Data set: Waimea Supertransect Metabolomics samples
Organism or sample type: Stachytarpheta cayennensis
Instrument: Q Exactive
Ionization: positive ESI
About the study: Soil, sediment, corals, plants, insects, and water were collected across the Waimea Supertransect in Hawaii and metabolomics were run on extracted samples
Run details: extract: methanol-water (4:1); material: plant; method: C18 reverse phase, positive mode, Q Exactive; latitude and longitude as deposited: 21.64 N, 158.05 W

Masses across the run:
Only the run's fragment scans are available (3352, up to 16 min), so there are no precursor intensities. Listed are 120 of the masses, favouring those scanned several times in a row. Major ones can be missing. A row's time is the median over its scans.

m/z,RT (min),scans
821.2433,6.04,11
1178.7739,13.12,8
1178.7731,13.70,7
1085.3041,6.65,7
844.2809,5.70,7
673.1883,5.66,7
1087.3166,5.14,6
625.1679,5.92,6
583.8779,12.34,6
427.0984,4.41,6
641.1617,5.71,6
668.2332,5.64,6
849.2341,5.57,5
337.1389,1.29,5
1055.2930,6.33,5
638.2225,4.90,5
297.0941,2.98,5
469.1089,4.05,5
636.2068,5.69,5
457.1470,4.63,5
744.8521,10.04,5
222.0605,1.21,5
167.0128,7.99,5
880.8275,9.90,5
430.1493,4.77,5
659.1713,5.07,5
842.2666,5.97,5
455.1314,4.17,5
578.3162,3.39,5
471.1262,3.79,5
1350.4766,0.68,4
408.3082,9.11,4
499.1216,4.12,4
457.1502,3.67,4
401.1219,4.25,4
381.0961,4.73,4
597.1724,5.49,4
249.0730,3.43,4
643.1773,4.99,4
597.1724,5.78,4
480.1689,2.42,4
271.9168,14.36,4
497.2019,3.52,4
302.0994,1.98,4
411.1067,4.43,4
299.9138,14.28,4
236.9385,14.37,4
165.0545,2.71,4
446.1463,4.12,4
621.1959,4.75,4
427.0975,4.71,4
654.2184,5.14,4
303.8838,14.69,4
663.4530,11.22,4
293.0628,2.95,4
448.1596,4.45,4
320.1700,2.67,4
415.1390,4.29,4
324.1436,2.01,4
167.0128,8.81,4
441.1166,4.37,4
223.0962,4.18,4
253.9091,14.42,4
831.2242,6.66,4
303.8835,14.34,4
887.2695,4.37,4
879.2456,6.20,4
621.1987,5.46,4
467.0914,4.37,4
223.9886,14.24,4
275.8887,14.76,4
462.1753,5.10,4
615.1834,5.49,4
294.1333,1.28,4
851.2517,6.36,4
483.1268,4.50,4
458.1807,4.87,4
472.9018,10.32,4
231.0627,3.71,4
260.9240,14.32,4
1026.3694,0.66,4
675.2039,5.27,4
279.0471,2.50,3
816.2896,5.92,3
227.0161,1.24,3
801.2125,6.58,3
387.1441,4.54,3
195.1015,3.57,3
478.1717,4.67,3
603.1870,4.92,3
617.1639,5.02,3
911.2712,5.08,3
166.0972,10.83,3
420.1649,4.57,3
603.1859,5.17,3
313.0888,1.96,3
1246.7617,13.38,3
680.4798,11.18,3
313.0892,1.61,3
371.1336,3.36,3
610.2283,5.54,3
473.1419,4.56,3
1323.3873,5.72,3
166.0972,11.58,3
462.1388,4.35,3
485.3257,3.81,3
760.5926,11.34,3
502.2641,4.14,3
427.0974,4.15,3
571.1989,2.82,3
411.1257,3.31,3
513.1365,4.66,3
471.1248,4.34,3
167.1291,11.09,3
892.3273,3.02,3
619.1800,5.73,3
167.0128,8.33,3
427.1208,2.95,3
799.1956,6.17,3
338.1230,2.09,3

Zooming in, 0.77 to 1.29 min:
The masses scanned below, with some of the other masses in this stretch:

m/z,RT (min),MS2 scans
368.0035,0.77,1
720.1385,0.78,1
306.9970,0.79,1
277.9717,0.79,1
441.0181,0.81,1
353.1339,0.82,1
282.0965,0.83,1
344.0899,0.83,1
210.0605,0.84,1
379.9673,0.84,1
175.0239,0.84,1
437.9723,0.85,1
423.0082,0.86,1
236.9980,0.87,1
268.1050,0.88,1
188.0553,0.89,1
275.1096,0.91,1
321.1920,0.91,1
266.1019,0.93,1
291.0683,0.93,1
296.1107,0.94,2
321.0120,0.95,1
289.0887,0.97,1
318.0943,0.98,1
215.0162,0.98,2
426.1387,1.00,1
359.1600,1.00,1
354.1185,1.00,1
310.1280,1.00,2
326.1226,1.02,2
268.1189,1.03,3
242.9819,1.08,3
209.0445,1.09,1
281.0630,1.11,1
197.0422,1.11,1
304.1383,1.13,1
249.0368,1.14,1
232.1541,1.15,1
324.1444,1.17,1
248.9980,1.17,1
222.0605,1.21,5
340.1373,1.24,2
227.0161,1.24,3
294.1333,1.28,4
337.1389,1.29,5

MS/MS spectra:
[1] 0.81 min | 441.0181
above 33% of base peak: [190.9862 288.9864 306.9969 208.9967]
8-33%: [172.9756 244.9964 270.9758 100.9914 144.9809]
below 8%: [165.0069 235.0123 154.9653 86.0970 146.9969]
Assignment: By mass alone: 86.0970 C5H12N+. Formula: undetermined. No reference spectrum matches.

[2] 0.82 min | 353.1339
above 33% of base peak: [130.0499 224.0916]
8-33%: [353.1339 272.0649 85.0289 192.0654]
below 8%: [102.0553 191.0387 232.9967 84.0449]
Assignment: Best ion formula, uncertain: C16H21N2O7+. This ion alone may not settle the call.
Annotated peaks: 84.0449 C4H6NO+ | 85.0289 C4H5O2+ | 102.0553 C4H8NO2+ | 130.0499 C5H8NO3+ | 192.0654 C10H10NO3+ (loss of C6H11NO4) | 224.0916 C11H14NO4+ (loss of C5H7NO3) | 272.0649 C10H12N2O7+• | 353.1339 precursor

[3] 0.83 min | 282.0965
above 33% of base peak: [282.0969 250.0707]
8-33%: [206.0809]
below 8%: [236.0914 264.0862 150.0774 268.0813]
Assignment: Best ion formula, uncertain: C13H16NO6+.
Annotated peaks: 150.0774 C5H12NO4+ (loss of C8H4O2) | 206.0809 C11H12NO3+ (loss of C2H4O3) | 236.0914 C12H14NO4+ (loss of CH2O2) | 250.0707 C12H12NO5+ (loss of CH4O) | 282.0969 precursor

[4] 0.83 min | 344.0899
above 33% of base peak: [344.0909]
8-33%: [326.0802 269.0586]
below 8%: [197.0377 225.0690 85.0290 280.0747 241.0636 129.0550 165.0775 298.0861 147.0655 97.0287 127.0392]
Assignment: Ion C13H18N3O6S+, likely [M+H]+ of C13H17N3O6S; structure open.
Annotated peaks: 85.0290 C4H5O2+ | 97.0287 C5H5O2+ | 127.0392 C6H7O3+ | 129.0550 C6H9O3+ | 147.0655 C6H11O4+ (loss of C7H7N3O2S) | 197.0377 C8H9N2O2S+ (loss of C5H9NO4) | 225.0690 C10H13N2O2S+ (loss of C3H5NO4) | 269.0586 C11H13N2O4S+ (loss of C2H5NO2) | 280.0747 C12H14N3O3S+ (loss of CH2O2 + H2O) | 298.0861 C12H16N3O4S+ (loss of CH2O2) | 326.0802 C13H16N3O5S+ (loss of H2O) | 344.0909 precursor

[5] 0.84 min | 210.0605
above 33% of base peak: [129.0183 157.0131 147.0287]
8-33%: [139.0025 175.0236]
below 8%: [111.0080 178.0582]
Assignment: Citric acid, C6H8O7, [M+NH4]+, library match (level 2). SMILES C(=O)(O)CC(O)(CC(=O)O)C(=O)O.
Annotated peaks: 111.0080 C5H3O3+ | 129.0183 C5H5O4+ | 147.0287 C5H7O5+ (loss of CH5NO2) | 157.0131 C6H5O5+ (loss of 2 H2O + NH3) | 175.0236 C6H7O6+ (loss of H2O + NH3)

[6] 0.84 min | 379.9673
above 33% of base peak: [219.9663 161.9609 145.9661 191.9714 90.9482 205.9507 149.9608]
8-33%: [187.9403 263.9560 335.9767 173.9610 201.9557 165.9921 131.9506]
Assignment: Likely inorganic or metal-containing ion.

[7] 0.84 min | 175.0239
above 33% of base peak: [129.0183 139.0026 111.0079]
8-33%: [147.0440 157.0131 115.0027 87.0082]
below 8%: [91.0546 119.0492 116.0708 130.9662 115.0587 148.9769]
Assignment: Elutes with scan 5, and the two masses fit one molecule, C6H8O7, as [M+NH4]+ there and [M+H-H2O]+ here. That would make the ion C6H7O6+.
Annotated peaks: 87.0082 C3H3O3+ (loss of C3H4O3) | 111.0079 C5H3O3+ (loss of CH2O2 + H2O) | 115.0027 C4H3O4+ (loss of C2H4O2) | 129.0183 C5H5O4+ (loss of CH2O2) | 157.0131 C6H5O5+ (loss of H2O)

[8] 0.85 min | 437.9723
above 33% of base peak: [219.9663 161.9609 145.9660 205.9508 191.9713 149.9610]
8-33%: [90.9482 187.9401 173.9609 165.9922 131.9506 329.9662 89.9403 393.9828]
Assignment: Likely inorganic or metal-containing ion.

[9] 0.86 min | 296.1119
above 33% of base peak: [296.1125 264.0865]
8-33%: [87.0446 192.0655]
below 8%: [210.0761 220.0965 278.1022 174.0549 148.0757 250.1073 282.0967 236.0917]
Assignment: Ion C14H18NO6+, likely [M+H]+ of C14H17NO6; structure open.
Annotated peaks: 87.0446 C4H7O2+ | 148.0757 C9H10NO+ (loss of C5H8O5) | 174.0549 C10H8NO2+ (loss of C4H10O4) | 192.0655 C10H10NO3+ (loss of C4H8O3) | 210.0761 C10H12NO4+ (loss of C4H6O2) | 220.0965 C12H14NO3+ (loss of C2H4O3) | 250.1073 C13H16NO4+ (loss of CH2O2) | 264.0865 C13H14NO5+ (loss of CH4O) | 278.1022 C14H16NO5+ (loss of H2O) | 296.1125 precursor

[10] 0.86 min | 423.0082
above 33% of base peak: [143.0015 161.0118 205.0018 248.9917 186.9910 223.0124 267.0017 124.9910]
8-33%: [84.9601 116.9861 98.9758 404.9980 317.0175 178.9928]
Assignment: Likely metal adduct ion.

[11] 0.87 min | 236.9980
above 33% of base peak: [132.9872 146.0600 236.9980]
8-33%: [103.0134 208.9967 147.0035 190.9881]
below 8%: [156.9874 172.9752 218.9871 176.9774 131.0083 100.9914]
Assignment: Appears at about the same time as scan 5, and together they fit one molecule, C6H8O7, as [M+NH4]+ there and [M+2Na-H]+ here. Without that clue: Likely inorganic or metal-containing ion. This scan alone may not settle the call.

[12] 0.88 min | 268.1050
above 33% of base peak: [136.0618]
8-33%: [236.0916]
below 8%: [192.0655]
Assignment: [M+H]+ of C11H9N9; best candidate, uncertain: Cn1ncc2c(-n3ncc4c(N)ncnc43)ncnc21.
Possible structures for C11H9N9 [M+H]+ (probability): Cn1ncc2c(-n3ncc4c(N)ncnc43)ncnc21 (57%) | not listed (43%)
Annotated peaks: 136.0618 C5H6N5+ (loss of C6H4N4)

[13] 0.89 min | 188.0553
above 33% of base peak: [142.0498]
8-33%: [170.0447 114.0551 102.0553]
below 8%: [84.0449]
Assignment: Ion formula C7H10NO5+; adduct and structure open. Likely class: Carboxylic acids and derivatives.
Possible structures for C7H9NO5 [M+H]+ (probability): Macpca, O=C(O)CC(=O)NC1(C(=O)O)CC1 (22%) | not listed (78%)
Annotated peaks: 102.0553 C4H8NO2+ (loss of C3H2O3) | 114.0551 C5H8NO2+ (loss of C2H2O3) | 142.0498 C6H8NO3+ (loss of CH2O2) | 170.0447 C7H8NO4+ (loss of H2O)

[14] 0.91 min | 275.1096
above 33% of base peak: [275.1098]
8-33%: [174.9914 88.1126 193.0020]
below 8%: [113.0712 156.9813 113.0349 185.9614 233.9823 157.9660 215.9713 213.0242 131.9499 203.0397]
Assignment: Ion formula C10H20NaO7+; adduct and structure open. This ion alone may not settle the call.

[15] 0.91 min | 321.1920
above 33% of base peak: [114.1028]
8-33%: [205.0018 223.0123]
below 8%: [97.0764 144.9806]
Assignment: Best ion formula, uncertain: C16H25N4O3+.
Annotated peaks: 97.0764 C5H9N2+ | 114.1028 C5H12N3+

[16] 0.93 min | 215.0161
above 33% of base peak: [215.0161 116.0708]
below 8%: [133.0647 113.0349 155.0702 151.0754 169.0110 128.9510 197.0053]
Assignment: Best ion formula, uncertain: C6H8NaO7+.

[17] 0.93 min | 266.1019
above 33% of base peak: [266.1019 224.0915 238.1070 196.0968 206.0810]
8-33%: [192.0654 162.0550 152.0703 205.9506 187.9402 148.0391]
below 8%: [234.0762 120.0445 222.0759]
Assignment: Ion C13H16NO5+, likely [M+H]+ of C13H15NO5; structure open.
Annotated peaks: 120.0445 C7H6NO+ (loss of C6H10O4) | 148.0391 C8H6NO2+ (loss of C5H10O3) | 152.0703 C8H10NO2+ (loss of C5H6O3) | 162.0550 C9H8NO2+ (loss of C4H8O3) | 192.0654 C10H10NO3+ (loss of C3H6O2) | 196.0968 C10H14NO3+ (loss of C3H2O2) | 206.0810 C11H12NO3+ (loss of C2H4O2) | 222.0759 C11H12NO4+ (loss of C2H4O) | 224.0915 C11H14NO4+ (loss of C2H2O) | 234.0762 C12H12NO4+ (loss of CH4O) | 238.1070 C12H16NO4+ (loss of CO) | 266.1019 precursor

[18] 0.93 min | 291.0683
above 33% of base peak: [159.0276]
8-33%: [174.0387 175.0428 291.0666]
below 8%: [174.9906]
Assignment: Likely Inosine, O=c1nc[nH]c2c1ncn2C1OC(CO)C(O)C1O (C10H12N4O5, [M+Na]+). Likely class: Purine nucleosides.
Possible structures for C10H12N4O5 [M+Na]+ (probability): Inosine, O=c1nc[nH]c2c1ncn2C1OC(CO)C(O)C1O (77%) | O=C1N=CN=C2C1C=NN2C1OC(CO)C(O)C1O (4%) | not listed (19%)
Annotated peaks: 159.0276 C5H4N4NaO+ (loss of C5H8O4)

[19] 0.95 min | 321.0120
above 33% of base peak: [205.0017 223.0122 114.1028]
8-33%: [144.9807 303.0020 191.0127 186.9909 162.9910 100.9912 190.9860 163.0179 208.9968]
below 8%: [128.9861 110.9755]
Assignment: Reads as calcium adduct ion (CaC9H13O10+).

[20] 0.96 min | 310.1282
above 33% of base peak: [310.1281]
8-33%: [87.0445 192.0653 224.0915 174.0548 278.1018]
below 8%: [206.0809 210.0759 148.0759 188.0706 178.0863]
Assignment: Ion formula C15H20NO6+; adduct and structure open.
Annotated peaks: 87.0445 C4H7O2+ | 148.0759 C9H10NO+ (loss of C6H10O5) | 174.0548 C10H8NO2+ (loss of C5H12O4) | 192.0653 C10H10NO3+ (loss of C5H10O3) | 206.0809 C11H12NO3+ (loss of C4H8O3) | 210.0759 C10H12NO4+ (loss of C5H8O2) | 224.0915 C11H14NO4+ (loss of C4H6O2) | 278.1018 C14H16NO5+ (loss of CH4O) | 310.1281 precursor

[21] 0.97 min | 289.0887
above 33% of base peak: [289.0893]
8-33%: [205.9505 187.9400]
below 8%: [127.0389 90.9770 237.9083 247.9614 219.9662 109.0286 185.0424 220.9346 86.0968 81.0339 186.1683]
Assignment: By mass alone: 127.0389 C6H7O3+, 109.0286 C6H5O2+, 86.0968 C5H12N+, 81.0339 C5H5O+. Formula: undetermined. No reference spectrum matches.

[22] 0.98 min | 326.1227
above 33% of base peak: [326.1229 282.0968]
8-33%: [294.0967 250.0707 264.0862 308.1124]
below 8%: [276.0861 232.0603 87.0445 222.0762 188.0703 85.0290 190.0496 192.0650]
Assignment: Tentatively N-Fructosyl tyrosine, O=C(O)C(Cc1ccc(O)cc1)NCC1(O)OC(CO)C(O)C1O or a related isomer (C15H21NO8, [M+H-H2O]+). This scan alone may not settle the call.
Possible structures for C15H21NO8 [M+H-H2O]+ (probability): N-Fructosyl tyrosine, O=C(O)C(Cc1ccc(O)cc1)NCC1(O)OC(CO)C(O)C1O (18%) | N-(1-deoxy-fructopyranos-1-yl)-tyrosine betaine, O=C(O)C(Cc1ccc(O)cc1)NCC1(O)OCC(O)C(O)C1O (9%) | O=C(O)C(Cc1ccc(O)cc1)NCC(=O)C(O)C(O)C(O)CO (6%) | O=C(O)C(Cc1ccc(O)cc1)NC1(CO)OC(CO)C(O)C1O (5%) | not listed (62%)
Annotated peaks: 85.0290 C4H5O2+ | 87.0445 C4H7O2+ | 188.0703 C11H10NO2+ (loss of C4H10O5) | 222.0762 C11H12NO4+ (loss of C4H8O3) | 232.0603 C12H10NO4+ | 250.0707 C12H12NO5+ (loss of C3H8O2) | 264.0862 C13H14NO5+ (loss of C2H6O2) | 282.0968 C13H16NO6+ (loss of C2H4O) | 308.1124 C15H18NO6+ (loss of H2O) | 326.1229 precursor

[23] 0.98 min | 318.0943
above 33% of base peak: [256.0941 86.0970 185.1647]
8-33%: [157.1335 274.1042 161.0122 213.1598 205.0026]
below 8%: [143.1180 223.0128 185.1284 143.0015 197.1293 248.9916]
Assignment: Ion formula C14H17NNaO6+; adduct and structure open. This ion alone may not settle the call.
Annotated peaks: 86.0970 C5H12N+ | 256.0941 C13H15NNaO3+ (loss of CH2O3)

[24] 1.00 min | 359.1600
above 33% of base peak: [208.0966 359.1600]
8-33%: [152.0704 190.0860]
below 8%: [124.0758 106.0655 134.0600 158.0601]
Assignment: Formula only (level 4): C19H22N2O5, [M+H]+.
Annotated peaks: 106.0655 C7H8N+ | 124.0758 C7H10NO+ | 134.0600 C8H8NO+ | 152.0704 C8H10NO2+ | 190.0860 C11H12NO2+ (loss of C8H11NO3) | 208.0966 C11H14NO3+ (loss of C8H9NO2) | 359.1600 precursor

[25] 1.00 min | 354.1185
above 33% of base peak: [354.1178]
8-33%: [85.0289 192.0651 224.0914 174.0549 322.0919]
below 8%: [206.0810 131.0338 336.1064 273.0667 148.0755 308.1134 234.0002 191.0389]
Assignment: Ion formula C16H20NO8+; adduct and structure open.
Annotated peaks: 85.0289 C4H5O2+ | 131.0338 C5H7O4+ | 148.0755 C9H10NO+ | 174.0549 C10H8NO2+ (loss of C6H12O6) | 192.0651 C10H10NO3+ (loss of C6H10O5) | 206.0810 C11H12NO3+ (loss of C5H8O5) | 224.0914 C11H14NO4+ (loss of C5H6O4) | 308.1134 C15H18NO6+ (loss of CH2O2) | 322.0919 C15H16NO7+ (loss of CH4O) | 354.1178 precursor

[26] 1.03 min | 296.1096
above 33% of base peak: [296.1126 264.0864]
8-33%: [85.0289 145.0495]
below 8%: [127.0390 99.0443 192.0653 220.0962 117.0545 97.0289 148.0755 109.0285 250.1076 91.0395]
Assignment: Best ion formula, uncertain: C12H19NNaO6+. This ion alone may not settle the call.
Annotated peaks: 85.0289 C4H5O2+ | 91.0395 C3H7O3+ | 97.0289 C5H5O2+ (loss of C7H14NNaO4) | 99.0443 C5H7O2+ (loss of C7H12NNaO4) | 109.0285 C6H5O2+ (loss of C6H14NNaO4) | 117.0545 C5H9O3+ (loss of C7H10NNaO3) | 127.0390 C6H7O3+ (loss of C6H12NNaO3) | 145.0495 C6H9O4+ (loss of C6H10NNaO2) | 148.0755 C9H10NO+ | 192.0653 C10H10NO3+ | 296.1126 precursor

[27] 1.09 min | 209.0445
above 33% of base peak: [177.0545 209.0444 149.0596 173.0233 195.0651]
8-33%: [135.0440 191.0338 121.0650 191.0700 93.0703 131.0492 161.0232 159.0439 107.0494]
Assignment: Ion formula C10H9O5+; adduct and structure open.
Annotated peaks: 93.0703 C7H9+ (loss of C3O5) | 107.0494 C7H7O+ (loss of C3H2O4) | 121.0650 C8H9O+ (loss of C2O4) | 131.0492 C9H7O+ (loss of CH2O4) | 135.0440 C8H7O2+ (loss of C2H2O3) | 161.0232 C9H5O3+ (loss of CH4O2) | 191.0338 C10H7O4+ (loss of H2O) | 209.0444 precursor

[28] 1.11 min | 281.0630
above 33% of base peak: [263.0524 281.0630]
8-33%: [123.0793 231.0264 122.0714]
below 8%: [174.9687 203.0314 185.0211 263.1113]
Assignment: Ion C11H14NaO7+, likely [M+Na]+ of C11H14O7; structure open. This scan alone may not settle the call.
Annotated peaks: 203.0314 C9H8NaO4+ (loss of C2H6O3) | 263.0524 C11H12NaO6+ (loss of H2O) | 281.0630 precursor

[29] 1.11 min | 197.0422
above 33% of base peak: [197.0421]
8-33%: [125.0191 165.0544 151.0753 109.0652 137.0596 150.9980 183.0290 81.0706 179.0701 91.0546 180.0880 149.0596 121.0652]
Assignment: Formula: undetermined. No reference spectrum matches.

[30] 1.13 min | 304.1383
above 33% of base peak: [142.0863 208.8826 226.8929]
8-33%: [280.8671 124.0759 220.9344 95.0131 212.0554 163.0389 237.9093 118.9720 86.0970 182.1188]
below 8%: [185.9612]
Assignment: Ion formula C13H22NO7+; adduct and structure open. This scan alone may not settle the call.

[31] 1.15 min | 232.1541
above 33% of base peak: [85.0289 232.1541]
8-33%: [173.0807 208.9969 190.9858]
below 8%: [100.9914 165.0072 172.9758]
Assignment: Lipid: CAR 4:0 (C11H21NO4, [M+H]+).
Annotated peaks: 85.0289 C4H5O2+ (loss of C7H17NO2) | 173.0807 C8H13O4+ (loss of C3H9N) | 232.1541 precursor

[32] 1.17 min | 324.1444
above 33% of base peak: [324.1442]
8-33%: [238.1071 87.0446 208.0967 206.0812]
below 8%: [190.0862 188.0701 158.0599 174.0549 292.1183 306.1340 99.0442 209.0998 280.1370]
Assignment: Best ion formula, uncertain: C16H22NO6+. This scan alone may not settle the call.
Annotated peaks: 87.0446 C4H7O2+ | 99.0442 C5H7O2+ | 158.0599 C10H8NO+ (loss of C6H14O5) | 174.0549 C10H8NO2+ (loss of C6H14O4) | 188.0701 C11H10NO2+ (loss of C5H12O4) | 190.0862 C11H12NO2+ (loss of C5H10O4) | 206.0812 C11H12NO3+ (loss of C5H10O3) | 208.0967 C11H14NO3+ (loss of C5H8O3) | 238.1071 C12H16NO4+ (loss of C4H6O2) | 292.1183 C15H18NO5+ (loss of CH4O) | 306.1340 C16H20NO5+ (loss of H2O) | 324.1442 precursor

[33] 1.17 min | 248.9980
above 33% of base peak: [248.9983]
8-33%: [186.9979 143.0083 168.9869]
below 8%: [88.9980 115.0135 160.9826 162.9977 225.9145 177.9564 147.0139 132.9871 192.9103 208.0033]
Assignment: Likely inorganic or metal-containing ion. This scan alone may not settle the call.

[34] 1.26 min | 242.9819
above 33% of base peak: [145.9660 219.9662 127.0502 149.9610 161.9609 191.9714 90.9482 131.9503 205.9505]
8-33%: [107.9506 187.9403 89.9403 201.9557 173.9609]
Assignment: Likely inorganic or metal-containing ion.

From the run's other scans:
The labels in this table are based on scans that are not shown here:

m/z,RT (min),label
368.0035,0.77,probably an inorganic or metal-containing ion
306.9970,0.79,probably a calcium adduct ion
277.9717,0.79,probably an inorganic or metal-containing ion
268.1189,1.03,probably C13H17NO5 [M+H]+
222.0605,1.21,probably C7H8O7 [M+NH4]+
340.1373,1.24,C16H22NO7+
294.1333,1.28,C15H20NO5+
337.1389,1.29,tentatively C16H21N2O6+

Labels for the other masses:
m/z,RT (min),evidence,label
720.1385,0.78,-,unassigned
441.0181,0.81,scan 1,unassigned
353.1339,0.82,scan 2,tentatively C16H21N2O7+
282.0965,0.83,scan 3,tentatively C13H16NO6+
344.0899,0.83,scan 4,probably C13H17N3O6S [M+H]+
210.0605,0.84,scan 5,"putatively Citric acid, C6H8O7 [M+NH4]+"
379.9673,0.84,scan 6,probably an inorganic or metal-containing ion
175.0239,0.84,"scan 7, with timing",probably [M+H-H2O]+ of the molecule that gives 210.0605 (putatively Citric acid)
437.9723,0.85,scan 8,probably an inorganic or metal-containing ion
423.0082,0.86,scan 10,probably a metal adduct ion
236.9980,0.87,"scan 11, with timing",probably [M+2Na-H]+ of the molecule that gives 210.0605 (putatively Citric acid)
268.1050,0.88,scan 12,"tentatively Cn1ncc2c(-n3ncc4c(N)ncnc43)ncnc21, C11H9N9 [M+H]+"
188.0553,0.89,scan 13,C7H10NO5+
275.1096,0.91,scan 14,probably C10H20NaO7+
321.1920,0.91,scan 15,tentatively C16H25N4O3+
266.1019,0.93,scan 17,probably C13H15NO5 [M+H]+
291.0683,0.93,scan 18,"likely Inosine, C10H12N4O5 [M+Na]+"
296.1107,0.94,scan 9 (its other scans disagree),probably C14H17NO6 [M+H]+
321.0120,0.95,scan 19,probably a calcium adduct ion
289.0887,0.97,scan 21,unassigned
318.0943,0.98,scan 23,probably C14H17NNaO6+
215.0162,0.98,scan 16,tentatively C6H8NaO7+
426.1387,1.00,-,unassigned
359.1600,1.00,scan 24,probably C19H22N2O5 [M+H]+
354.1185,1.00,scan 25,C16H20NO8+
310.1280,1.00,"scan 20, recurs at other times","C15H20NO6+ (perhaps background, or a peak's tail)"
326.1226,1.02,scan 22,"tentatively N-Fructosyl tyrosine or an isomer, C15H21NO8 [M+H-H2O]+"
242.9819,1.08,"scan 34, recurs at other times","probably an inorganic or metal-containing ion (perhaps background, or a peak's tail)"
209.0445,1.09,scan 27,C10H9O5+
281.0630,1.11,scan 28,probably C11H14O7 [M+Na]+
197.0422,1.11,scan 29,unassigned
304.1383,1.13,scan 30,probably C13H22NO7+
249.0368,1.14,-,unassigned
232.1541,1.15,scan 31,"CAR 4:0, C11H21NO4 [M+H]+"
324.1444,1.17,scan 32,tentatively C16H22NO6+
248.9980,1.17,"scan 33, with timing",probably [M+2Na-H]+ of the molecule that gives 222.0605 (C7H8O7)
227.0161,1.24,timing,probably [M+Na]+ of the molecule that gives 222.0605 (C7H8O7)

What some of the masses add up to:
- At 0.84 min, 3 masses probably come from one molecule, putatively Citric acid (C6H8O7): 210.0605 [M+NH4]+, 175.0239 [M+H-H2O]+ and 236.9980 [M+2Na-H]+.
- At 1.21 min, 3 masses probably come from one molecule, C7H8O7: 222.0605 [M+NH4]+, 227.0161 [M+Na]+ and 248.9980 [M+2Na-H]+.